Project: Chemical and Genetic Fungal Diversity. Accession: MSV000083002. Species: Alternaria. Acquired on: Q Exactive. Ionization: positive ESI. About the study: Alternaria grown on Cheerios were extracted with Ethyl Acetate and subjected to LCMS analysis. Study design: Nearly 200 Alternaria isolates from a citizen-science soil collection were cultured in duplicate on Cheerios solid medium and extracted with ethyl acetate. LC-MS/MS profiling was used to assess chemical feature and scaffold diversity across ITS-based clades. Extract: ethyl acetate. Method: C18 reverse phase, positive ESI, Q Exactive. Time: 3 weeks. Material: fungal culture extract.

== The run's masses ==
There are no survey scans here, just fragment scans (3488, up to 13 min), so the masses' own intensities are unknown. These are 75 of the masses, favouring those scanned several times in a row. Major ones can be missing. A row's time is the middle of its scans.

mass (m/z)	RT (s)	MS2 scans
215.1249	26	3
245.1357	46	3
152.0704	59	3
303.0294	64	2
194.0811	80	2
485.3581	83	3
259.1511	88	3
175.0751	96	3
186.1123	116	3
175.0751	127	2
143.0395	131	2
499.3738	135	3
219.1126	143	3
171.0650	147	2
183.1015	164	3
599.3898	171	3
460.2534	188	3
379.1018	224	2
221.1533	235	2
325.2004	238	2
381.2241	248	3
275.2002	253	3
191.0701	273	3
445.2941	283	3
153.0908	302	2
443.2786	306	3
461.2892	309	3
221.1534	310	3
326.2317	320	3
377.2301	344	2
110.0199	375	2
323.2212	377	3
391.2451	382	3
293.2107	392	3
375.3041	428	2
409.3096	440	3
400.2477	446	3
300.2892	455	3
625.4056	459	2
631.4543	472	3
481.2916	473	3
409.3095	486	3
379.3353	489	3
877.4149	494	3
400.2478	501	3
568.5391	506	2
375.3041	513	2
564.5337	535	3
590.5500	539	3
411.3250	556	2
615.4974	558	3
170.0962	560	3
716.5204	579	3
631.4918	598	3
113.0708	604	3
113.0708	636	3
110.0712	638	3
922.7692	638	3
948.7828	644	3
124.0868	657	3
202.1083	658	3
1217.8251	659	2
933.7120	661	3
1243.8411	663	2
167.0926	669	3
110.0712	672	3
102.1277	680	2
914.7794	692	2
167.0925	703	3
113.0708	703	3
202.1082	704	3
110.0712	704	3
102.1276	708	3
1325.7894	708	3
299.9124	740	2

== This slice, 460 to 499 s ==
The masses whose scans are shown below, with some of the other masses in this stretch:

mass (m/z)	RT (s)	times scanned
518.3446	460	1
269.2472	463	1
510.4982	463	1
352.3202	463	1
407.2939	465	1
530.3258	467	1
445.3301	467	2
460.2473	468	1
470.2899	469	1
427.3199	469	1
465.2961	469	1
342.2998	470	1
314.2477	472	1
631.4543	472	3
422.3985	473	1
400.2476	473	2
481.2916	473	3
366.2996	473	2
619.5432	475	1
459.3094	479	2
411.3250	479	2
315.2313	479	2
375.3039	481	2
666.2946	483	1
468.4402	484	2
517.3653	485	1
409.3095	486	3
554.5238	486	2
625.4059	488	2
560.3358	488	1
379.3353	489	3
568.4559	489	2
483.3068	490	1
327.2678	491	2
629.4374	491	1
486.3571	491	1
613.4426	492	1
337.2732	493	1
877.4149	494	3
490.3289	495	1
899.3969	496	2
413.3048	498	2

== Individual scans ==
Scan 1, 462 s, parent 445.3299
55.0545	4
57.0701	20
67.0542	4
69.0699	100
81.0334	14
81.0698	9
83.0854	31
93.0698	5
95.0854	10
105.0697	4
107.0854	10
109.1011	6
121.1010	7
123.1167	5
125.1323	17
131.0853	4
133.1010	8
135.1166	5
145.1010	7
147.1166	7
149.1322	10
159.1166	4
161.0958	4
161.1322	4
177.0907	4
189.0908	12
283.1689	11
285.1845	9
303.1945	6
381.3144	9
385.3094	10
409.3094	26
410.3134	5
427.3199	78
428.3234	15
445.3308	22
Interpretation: Composition C28H45O4+; not identified further.
Assigned peaks:
  445.3308 = C28H45O4+ precursor
  427.3199 = C28H43O3+ loss of H2O
  409.3094 = C28H41O2+ loss of 2 H2O
  385.3094 = C26H41O2+ loss of C2H4O2
  381.3144 = C27H41O+ loss of CH2O2 + H2O
  303.1945 = C19H27O3+
  285.1845 = C19H25O2+
  189.0908 = C12H13O2+
  161.1322 = C12H17+
  161.0958 = C11H13O+
  159.1166 = C12H15+
  149.1322 = C11H17+
  147.1166 = C11H15+
  145.1010 = C11H13+
  135.1166 = C10H15+
  133.1010 = C10H13+
  131.0853 = C10H11+
  125.1323 = C9H17+
  123.1167 = C9H15+
  109.1011 = C8H13+
  107.0854 = C8H11+
  95.0854 = C7H11+
  93.0698 = C7H9+
  83.0854 = C6H11+
  81.0698 = C6H9+
  81.0334 = C5H5O+
  69.0699 = C5H9+
  57.0701 = C4H9+
  55.0545 = C4H7+

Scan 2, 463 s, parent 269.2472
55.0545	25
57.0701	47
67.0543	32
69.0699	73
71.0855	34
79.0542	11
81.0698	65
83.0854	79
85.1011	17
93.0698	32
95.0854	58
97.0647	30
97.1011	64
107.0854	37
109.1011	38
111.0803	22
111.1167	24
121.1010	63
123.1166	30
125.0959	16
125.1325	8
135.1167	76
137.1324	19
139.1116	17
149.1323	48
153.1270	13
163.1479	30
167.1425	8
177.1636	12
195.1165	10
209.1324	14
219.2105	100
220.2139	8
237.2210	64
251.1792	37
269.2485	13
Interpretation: Composition C17H33O2+; not identified further. Class: Fatty Acyls.
Assigned peaks:
  269.2485 = C17H33O2+ precursor
  237.2210 = C16H29O+ loss of CH4O
  219.2105 = C16H27+
  167.1425 = C11H19O+
  153.1270 = C10H17O+
  139.1116 = C9H15O+
  137.1324 = C10H17+
  135.1167 = C10H15+
  125.1325 = C9H17+
  125.0959 = C8H13O+
  123.1166 = C9H15+
  111.1167 = C8H15+
  111.0803 = C7H11O+
  109.1011 = C8H13+
  107.0854 = C8H11+
  97.1011 = C7H13+
  97.0647 = C6H9O+
  95.0854 = C7H11+
  93.0698 = C7H9+
  85.1011 = C6H13+
  83.0854 = C6H11+
  81.0698 = C6H9+
  79.0542 = C6H7+
  71.0855 = C5H11+
  69.0699 = C5H9+
  67.0543 = C5H7+
  57.0701 = C4H9+
  55.0545 = C4H7+
Candidates for C17H34O3 [M+H-H2O]+, with the chance of each:
  methyl 7-hydroxyhexadecanoate, CCCCCCCCCC(O)CCCCCC(=O)OC (7%)
  methyl 10-hydroxyhexadecanoate, CCCCCCC(O)CCCCCCCCC(=O)OC (7%)
  methyl 8-hydroxyhexadecanoate, CCCCCCCCC(O)CCCCCCC(=O)OC (6%)
  methyl 6-hydroxyhexadecanoate, CCCCCCCCCCC(O)CCCCC(=O)OC (5%)
  methyl 9-hydroxyhexadecanoate, CCCCCCCC(O)CCCCCCCC(=O)OC (3%)
  not listed (72%)

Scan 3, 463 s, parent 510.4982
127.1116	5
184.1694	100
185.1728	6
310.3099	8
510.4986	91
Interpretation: Ion C31H64N3O2+, likely [M+H]+ of C31H63N3O2; structure open. Class: Fatty Acyls.
Assigned peaks:
  510.4986 = C31H64N3O2+ precursor
  310.3099 = C20H40NO+
  184.1694 = C11H22NO+
  127.1116 = C8H15O+
Candidates for C31H63N3O2 [M+H]+, with the chance of each:
  CCCCCCCCCCCCCCCC(=O)NCCCCNCCCNC(=O)CCCCCCC (in silico) (20%)
  not listed (80%)

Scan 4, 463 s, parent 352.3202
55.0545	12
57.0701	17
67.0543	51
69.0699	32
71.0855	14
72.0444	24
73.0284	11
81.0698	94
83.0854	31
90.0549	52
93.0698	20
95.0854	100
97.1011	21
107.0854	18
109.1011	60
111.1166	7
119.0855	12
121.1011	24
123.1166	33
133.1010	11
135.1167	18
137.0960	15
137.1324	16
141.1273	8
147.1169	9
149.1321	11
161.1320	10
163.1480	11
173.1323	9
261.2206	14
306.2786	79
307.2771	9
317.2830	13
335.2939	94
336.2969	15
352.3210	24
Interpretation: Composition C22H42NO2+; not identified further.
Assigned peaks:
  352.3210 = C22H42NO2+ precursor
  335.2939 = C22H39O2+ loss of NH3
  317.2830 = C22H37O+ loss of H2O + NH3
  306.2786 = C20H36NO+ loss of C2H6O
  173.1323 = C13H17+
  163.1480 = C12H19+
  161.1320 = C12H17+
  149.1321 = C11H17+
  147.1169 = C11H15+
  141.1273 = C9H17O+
  137.1324 = C10H17+
  137.0960 = C9H13O+
  135.1167 = C10H15+
  133.1010 = C10H13+
  123.1166 = C9H15+
  119.0855 = C9H11+
  111.1166 = C8H15+
  109.1011 = C8H13+
  107.0854 = C8H11+
  97.1011 = C7H13+
  95.0854 = C7H11+
  93.0698 = C7H9+
  90.0549 = C3H8NO2+
  83.0854 = C6H11+
  81.0698 = C6H9+
  73.0284 = C3H5O2+
  72.0444 = C3H6NO+
  71.0855 = C5H11+
  69.0699 = C5H9+
  67.0543 = C5H7+
  57.0701 = C4H9+
  55.0545 = C4H7+

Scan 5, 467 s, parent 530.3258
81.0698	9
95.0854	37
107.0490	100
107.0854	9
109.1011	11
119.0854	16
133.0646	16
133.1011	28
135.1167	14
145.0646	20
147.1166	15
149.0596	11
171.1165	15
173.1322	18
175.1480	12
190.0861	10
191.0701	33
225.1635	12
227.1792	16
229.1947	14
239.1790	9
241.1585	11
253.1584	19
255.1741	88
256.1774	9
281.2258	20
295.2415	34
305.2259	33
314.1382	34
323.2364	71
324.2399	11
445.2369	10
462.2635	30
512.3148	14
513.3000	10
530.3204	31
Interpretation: Composition C34H44NO4+; not identified further.
Assigned peaks:
  530.3204 = C34H44NO4+ precursor
  513.3000 = C34H41O4+ loss of NH3
  512.3148 = C34H42NO3+ loss of H2O
  462.2635 = C29H36NO4+ loss of C5H8
  445.2369 = C29H33O4+ loss of C5H11N
  323.2364 = C23H31O+
  314.1382 = C18H20NO4+
  305.2259 = C23H29+
  295.2415 = C22H31+
  281.2258 = C21H29+
  255.1741 = C18H23O+
  253.1584 = C18H21O+
  241.1585 = C17H21O+
  239.1790 = C18H23+
  229.1947 = C17H25+
  227.1792 = C17H23+
  225.1635 = C17H21+
  191.0701 = C11H11O3+
  190.0861 = C11H12NO2+
  175.1480 = C13H19+
  173.1322 = C13H17+
  171.1165 = C13H15+
  149.0596 = C9H9O2+
  147.1166 = C11H15+
  145.0646 = C10H9O+
  135.1167 = C10H15+
  133.1011 = C10H13+
  133.0646 = C9H9O+
  119.0854 = C9H11+
  109.1011 = C8H13+
  107.0854 = C8H11+
  107.0490 = C7H7O+
  95.0854 = C7H11+
  81.0698 = C6H9+

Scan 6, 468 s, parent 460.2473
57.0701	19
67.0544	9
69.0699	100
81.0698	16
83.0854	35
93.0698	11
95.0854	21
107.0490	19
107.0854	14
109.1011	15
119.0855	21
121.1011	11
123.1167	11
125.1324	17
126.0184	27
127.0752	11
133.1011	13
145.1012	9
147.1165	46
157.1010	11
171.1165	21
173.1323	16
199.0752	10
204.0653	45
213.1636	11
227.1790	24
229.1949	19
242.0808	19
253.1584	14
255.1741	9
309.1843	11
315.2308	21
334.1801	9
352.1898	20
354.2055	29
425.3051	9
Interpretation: Composition C29H34NO4+; not identified further.
Assigned peaks:
  354.2055 = C22H28NO3+
  352.1898 = C22H26NO3+
  334.1801 = C22H24NO2+
  309.1843 = C21H25O2+
  255.1741 = C18H23O+
  253.1584 = C18H21O+
  242.0808 = C14H12NO3+
  229.1949 = C17H25+
  227.1790 = C17H23+
  213.1636 = C16H21+
  204.0653 = C11H10NO3+
  199.0752 = C13H11O2+
  173.1323 = C13H17+
  171.1165 = C13H15+
  157.1010 = C12H13+
  147.1165 = C11H15+
  145.1012 = C11H13+
  133.1011 = C10H13+
  127.0752 = C7H11O2+
  126.0184 = C5H4NO3+
  125.1324 = C9H17+
  123.1167 = C9H15+
  119.0855 = C9H11+
  109.1011 = C8H13+
  107.0854 = C8H11+
  107.0490 = C7H7O+
  95.0854 = C7H11+
  93.0698 = C7H9+
  83.0854 = C6H11+
  81.0698 = C6H9+
  69.0699 = C5H9+
  67.0544 = C5H7+
  57.0701 = C4H9+

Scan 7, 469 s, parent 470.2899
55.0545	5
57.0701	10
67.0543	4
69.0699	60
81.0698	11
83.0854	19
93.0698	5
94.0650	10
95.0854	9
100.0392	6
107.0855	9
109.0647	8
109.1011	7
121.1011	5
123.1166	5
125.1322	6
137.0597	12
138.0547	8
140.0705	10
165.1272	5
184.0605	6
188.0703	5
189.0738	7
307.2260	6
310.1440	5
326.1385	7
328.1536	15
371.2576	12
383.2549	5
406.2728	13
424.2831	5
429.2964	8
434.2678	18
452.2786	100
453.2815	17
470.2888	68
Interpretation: Composition C28H40NO5+; not identified further.
Assigned peaks:
  470.2888 = C28H40NO5+ precursor
  452.2786 = C28H38NO4+ loss of H2O
  434.2678 = C28H36NO3+ loss of 2 H2O
  424.2831 = C27H38NO3+ loss of CH2O2
  406.2728 = C27H36NO2+ loss of CH2O2 + H2O
  371.2576 = C24H35O3+ loss of C4H5NO2
  328.1536 = C19H22NO4+
  326.1385 = C19H20NO4+
  310.1440 = C19H20NO3+
  307.2260 = C19H31O3+
  188.0703 = C11H10NO2+
  184.0605 = C8H10NO4+
  165.1272 = C11H17O+
  140.0705 = C7H10NO2+
  138.0547 = C7H8NO2+
  137.0597 = C8H9O2+
  125.1322 = C9H17+
  123.1166 = C9H15+
  109.1011 = C8H13+
  109.0647 = C7H9O+
  107.0855 = C8H11+
  100.0392 = C4H6NO2+
  95.0854 = C7H11+
  94.0650 = C6H8N+
  93.0698 = C7H9+
  83.0854 = C6H11+
  81.0698 = C6H9+
  69.0699 = C5H9+
  67.0543 = C5H7+
  57.0701 = C4H9+
  55.0545 = C4H7+

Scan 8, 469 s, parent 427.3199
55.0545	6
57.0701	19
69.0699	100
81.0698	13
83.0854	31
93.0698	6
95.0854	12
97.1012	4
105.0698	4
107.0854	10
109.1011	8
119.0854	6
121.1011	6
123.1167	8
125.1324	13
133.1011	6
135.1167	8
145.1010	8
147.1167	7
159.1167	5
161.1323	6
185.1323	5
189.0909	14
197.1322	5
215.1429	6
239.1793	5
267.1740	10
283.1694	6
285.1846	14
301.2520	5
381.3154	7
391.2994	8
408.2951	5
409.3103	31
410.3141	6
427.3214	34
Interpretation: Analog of Ergosterol peroxide (CC(C)C(C)C=CC(C)C1CCC2C1(C)CCC1C23C=CC2(CC(O)CCC12C)OO3); mass difference -2.0157, -H2. (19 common, 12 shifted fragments) Formula C28H42O3, [M+H]+. Treat the relationship as a lead only.
Assigned peaks:
  427.3214 = C28H43O3+ precursor
  409.3103 = C28H41O2+ loss of H2O
  391.2994 = C28H39O+ loss of 2 H2O
  267.1740 = C19H23O+
  215.1429 = C15H19O+
  197.1322 = C15H17+
  189.0909 = C12H13O2+
  185.1323 = C14H17+
  161.1323 = C12H17+
  159.1167 = C12H15+
  147.1167 = C11H15+
  145.1010 = C11H13+
  135.1167 = C10H15+
  133.1011 = C10H13+
  123.1167 = C9H15+
  119.0854 = C9H11+
  109.1011 = C8H13+
  107.0854 = C8H11+
  105.0698 = C8H9+
  97.1012 = C7H13+
  95.0854 = C7H11+
  93.0698 = C7H9+
  83.0854 = C6H11+
  81.0698 = C6H9+
  69.0699 = C5H9+
  57.0701 = C4H9+
  55.0545 = C4H7+

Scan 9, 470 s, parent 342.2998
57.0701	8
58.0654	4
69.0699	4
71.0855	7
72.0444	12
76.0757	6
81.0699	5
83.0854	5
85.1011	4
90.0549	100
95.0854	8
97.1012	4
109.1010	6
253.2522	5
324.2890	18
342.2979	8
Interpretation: Ion C20H40NO3+, likely [M+H]+ of C20H39NO3; structure open. Class: Carboxylic acids and derivatives.
Assigned peaks:
  342.2979 = C20H40NO3+ precursor
  324.2890 = C20H38NO2+ loss of H2O
  253.2522 = C17H33O+ loss of C3H7NO2
  109.1010 = C8H13+
  95.0854 = C7H11+
  90.0549 = C3H8NO2+
  85.1011 = C6H13+
  83.0854 = C6H11+
  81.0699 = C6H9+
  76.0757 = C3H10NO+
  72.0444 = C3H6NO+
  71.0855 = C5H11+
  69.0699 = C5H9+
  58.0654 = C3H8N+
  57.0701 = C4H9+

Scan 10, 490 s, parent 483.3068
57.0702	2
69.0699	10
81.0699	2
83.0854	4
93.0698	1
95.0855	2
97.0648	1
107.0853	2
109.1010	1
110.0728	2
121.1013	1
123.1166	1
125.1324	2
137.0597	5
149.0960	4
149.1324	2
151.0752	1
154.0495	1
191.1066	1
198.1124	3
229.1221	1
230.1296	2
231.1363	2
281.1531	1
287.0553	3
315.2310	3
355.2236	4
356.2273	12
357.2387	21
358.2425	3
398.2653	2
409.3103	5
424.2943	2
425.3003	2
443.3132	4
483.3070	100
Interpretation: Best ion formula, uncertain: C28H44NaO5+. Another ion of the same compound would help confirm this.
Assigned peaks:
  483.3070 = C28H44NaO5+ precursor
  409.3103 = C28H41O2+
  357.2387 = C21H34NaO3+
  355.2236 = C21H32NaO3+
  315.2310 = C21H31O2+
  230.1296 = C15H18O2+•
  229.1221 = C15H17O2+
  191.1066 = C12H15O2+
  151.0752 = C9H11O2+
  149.1324 = C11H17+
  149.0960 = C10H13O+
  137.0597 = C8H9O2+
  125.1324 = C9H17+
  123.1166 = C9H15+
  109.1010 = C8H13+
  107.0853 = C8H11+
  97.0648 = C6H9O+
  95.0855 = C7H11+
  93.0698 = C7H9+
  83.0854 = C6H11+
  81.0699 = C6H9+
  69.0699 = C5H9+
  57.0702 = C4H9+

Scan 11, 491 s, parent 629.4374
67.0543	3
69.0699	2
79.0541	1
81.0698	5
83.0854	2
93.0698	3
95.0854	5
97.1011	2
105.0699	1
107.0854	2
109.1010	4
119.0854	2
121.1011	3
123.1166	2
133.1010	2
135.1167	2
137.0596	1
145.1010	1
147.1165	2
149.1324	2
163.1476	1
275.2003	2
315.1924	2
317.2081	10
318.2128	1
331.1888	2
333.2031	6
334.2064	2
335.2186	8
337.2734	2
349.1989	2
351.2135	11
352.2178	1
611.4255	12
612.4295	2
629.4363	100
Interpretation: Ion C36H62NaO7+, likely [M+Na]+ of C36H62O7; structure open. Class: Fatty Acyls. A better scan would help confirm this.
Assigned peaks:
  629.4363 = C36H62NaO7+ precursor
  611.4255 = C36H60NaO6+ loss of H2O
  351.2135 = C18H32NaO5+
  349.1989 = C18H30NaO5+
  337.2734 = C21H37O3+
  335.2186 = C18H32NaO4+
  333.2031 = C18H30NaO4+
  317.2081 = C18H30NaO3+
  315.1924 = C18H28NaO3+
  275.2003 = C18H27O2+
  163.1476 = C12H19+
  149.1324 = C11H17+
  147.1165 = C11H15+
  145.1010 = C11H13+
  137.0596 = C8H9O2+
  135.1167 = C10H15+
  133.1010 = C10H13+
  123.1166 = C9H15+
  119.0854 = C9H11+
  109.1010 = C8H13+
  107.0854 = C8H11+
  105.0699 = C8H9+
  97.1011 = C7H13+
  95.0854 = C7H11+
  93.0698 = C7H9+
  83.0854 = C6H11+
  81.0698 = C6H9+
  79.0541 = C6H7+
  69.0699 = C5H9+
  67.0543 = C5H7+

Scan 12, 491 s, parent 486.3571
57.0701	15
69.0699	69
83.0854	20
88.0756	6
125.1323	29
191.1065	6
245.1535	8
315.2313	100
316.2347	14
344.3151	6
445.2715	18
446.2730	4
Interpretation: Best ion formula, uncertain: C30H48NO4+.
Assigned peaks:
  344.3151 = C20H42NO3+
  315.2313 = C21H31O2+
  245.1535 = C16H21O2+
  191.1065 = C12H15O2+
  125.1323 = C9H17+
  83.0854 = C6H11+
  69.0699 = C5H9+
  57.0701 = C4H9+

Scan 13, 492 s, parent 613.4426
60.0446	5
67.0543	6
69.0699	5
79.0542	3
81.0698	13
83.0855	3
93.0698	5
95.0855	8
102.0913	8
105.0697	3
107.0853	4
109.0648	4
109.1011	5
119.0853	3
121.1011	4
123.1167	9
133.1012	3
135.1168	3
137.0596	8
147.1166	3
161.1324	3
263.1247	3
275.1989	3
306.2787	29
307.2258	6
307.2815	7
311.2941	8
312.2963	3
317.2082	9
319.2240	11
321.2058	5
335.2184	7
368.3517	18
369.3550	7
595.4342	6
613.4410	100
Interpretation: Best ion formula, uncertain: C36H62NaO6+.
Assigned peaks:
  613.4410 = C36H62NaO6+ precursor
  595.4342 = C36H60NaO5+ loss of H2O
  335.2184 = C18H32NaO4+
  321.2058 = C19H29O4+
  319.2240 = C18H32NaO3+
  317.2082 = C18H30NaO3+
  311.2941 = C20H39O2+
  307.2258 = C19H31O3+
  263.1247 = C13H20NaO4+
  161.1324 = C12H17+
  147.1166 = C11H15+
  137.0596 = C8H9O2+
  135.1168 = C10H15+
  133.1012 = C10H13+
  123.1167 = C9H15+
  119.0853 = C9H11+
  109.1011 = C8H13+
  109.0648 = C7H9O+
  107.0853 = C8H11+
  105.0697 = C8H9+
  95.0855 = C7H11+
  93.0698 = C7H9+
  83.0855 = C6H11+
  81.0698 = C6H9+
  79.0542 = C6H7+
  69.0699 = C5H9+
  67.0543 = C5H7+
Candidates for C36H62O6 [M+Na]+, with the chance of each:
  CCCCC=CCCC=CCCCCCCCC(=O)OOOOC(=O)CCCCCCCC=CCCC=CCCCC (19%)
  not listed (81%)

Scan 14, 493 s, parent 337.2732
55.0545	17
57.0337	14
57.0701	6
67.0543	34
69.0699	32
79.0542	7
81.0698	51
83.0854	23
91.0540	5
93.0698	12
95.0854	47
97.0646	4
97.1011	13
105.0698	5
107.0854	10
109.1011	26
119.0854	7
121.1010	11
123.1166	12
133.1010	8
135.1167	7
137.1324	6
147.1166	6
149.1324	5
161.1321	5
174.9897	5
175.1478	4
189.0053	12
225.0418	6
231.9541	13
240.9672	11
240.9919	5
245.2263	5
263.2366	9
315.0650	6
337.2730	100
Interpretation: A weak lead: MG 18:2, C21H38O4, [M+H-H2O]+.
Assigned peaks:
  337.2730 = C21H37O3+ precursor
  263.2366 = C18H31O+ loss of C3H6O2
  245.2263 = C18H29+ loss of C3H8O3
  175.1478 = C13H19+
  161.1321 = C12H17+
  149.1324 = C11H17+
  147.1166 = C11H15+
  137.1324 = C10H17+
  135.1167 = C10H15+
  133.1010 = C10H13+
  123.1166 = C9H15+
  119.0854 = C9H11+
  109.1011 = C8H13+
  107.0854 = C8H11+
  105.0698 = C8H9+
  97.1011 = C7H13+
  97.0646 = C6H9O+
  95.0854 = C7H11+
  93.0698 = C7H9+
  91.0540 = C7H7+
  83.0854 = C6H11+
  81.0698 = C6H9+
  79.0542 = C6H7+
  69.0699 = C5H9+
  67.0543 = C5H7+
  57.0701 = C4H9+
  57.0337 = C3H5O+
  55.0545 = C4H7+

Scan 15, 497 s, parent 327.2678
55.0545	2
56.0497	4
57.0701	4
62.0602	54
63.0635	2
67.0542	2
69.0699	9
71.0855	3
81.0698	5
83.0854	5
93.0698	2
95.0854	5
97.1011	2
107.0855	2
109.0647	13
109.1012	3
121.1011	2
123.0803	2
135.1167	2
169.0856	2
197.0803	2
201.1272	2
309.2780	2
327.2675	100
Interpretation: By mass alone: 109.0647 C7H9O+, 95.0854 C7H11+, 83.0854 C6H11+, 81.0698 C6H9+, 71.0855 C5H11+, 69.0699 C5H9+, 62.0602 C2H8NO+, 57.0701 C4H9+, 56.0497 C3H6N+. No formula scored well. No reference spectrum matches.

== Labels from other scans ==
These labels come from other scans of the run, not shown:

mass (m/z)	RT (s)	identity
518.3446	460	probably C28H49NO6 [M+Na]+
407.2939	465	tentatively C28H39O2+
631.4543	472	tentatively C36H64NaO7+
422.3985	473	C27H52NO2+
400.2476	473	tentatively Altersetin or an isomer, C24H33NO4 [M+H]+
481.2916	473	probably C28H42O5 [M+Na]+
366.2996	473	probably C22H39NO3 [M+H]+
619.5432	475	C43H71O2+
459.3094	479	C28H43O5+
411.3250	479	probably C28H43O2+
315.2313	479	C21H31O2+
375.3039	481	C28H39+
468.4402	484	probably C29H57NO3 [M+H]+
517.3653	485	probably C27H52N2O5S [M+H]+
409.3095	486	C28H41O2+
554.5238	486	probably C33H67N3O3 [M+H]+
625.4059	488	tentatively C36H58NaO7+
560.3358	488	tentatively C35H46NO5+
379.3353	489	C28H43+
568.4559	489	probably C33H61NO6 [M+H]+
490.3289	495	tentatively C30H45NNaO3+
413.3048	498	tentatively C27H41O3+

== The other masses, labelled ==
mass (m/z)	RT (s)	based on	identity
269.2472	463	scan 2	C17H33O2+
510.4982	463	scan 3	probably C31H63N3O2 [M+H]+
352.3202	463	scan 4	C22H42NO2+
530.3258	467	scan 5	C34H44NO4+
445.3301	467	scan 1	C28H45O4+
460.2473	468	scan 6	C29H34NO4+
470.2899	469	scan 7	C28H40NO5+
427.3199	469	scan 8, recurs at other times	probably C28H42O3 [M+H]+ (perhaps background, or a peak's tail)
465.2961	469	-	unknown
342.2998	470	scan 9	probably C20H39NO3 [M+H]+
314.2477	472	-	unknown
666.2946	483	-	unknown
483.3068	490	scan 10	tentatively C28H44NaO5+
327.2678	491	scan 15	unknown
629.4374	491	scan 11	probably C36H62O7 [M+Na]+
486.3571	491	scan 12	tentatively C30H48NO4+
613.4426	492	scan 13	tentatively C36H62NaO6+
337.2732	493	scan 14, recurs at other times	tentatively MG 18:2, C21H38O4 [M+H-H2O]+ (perhaps background, or a peak's tail)
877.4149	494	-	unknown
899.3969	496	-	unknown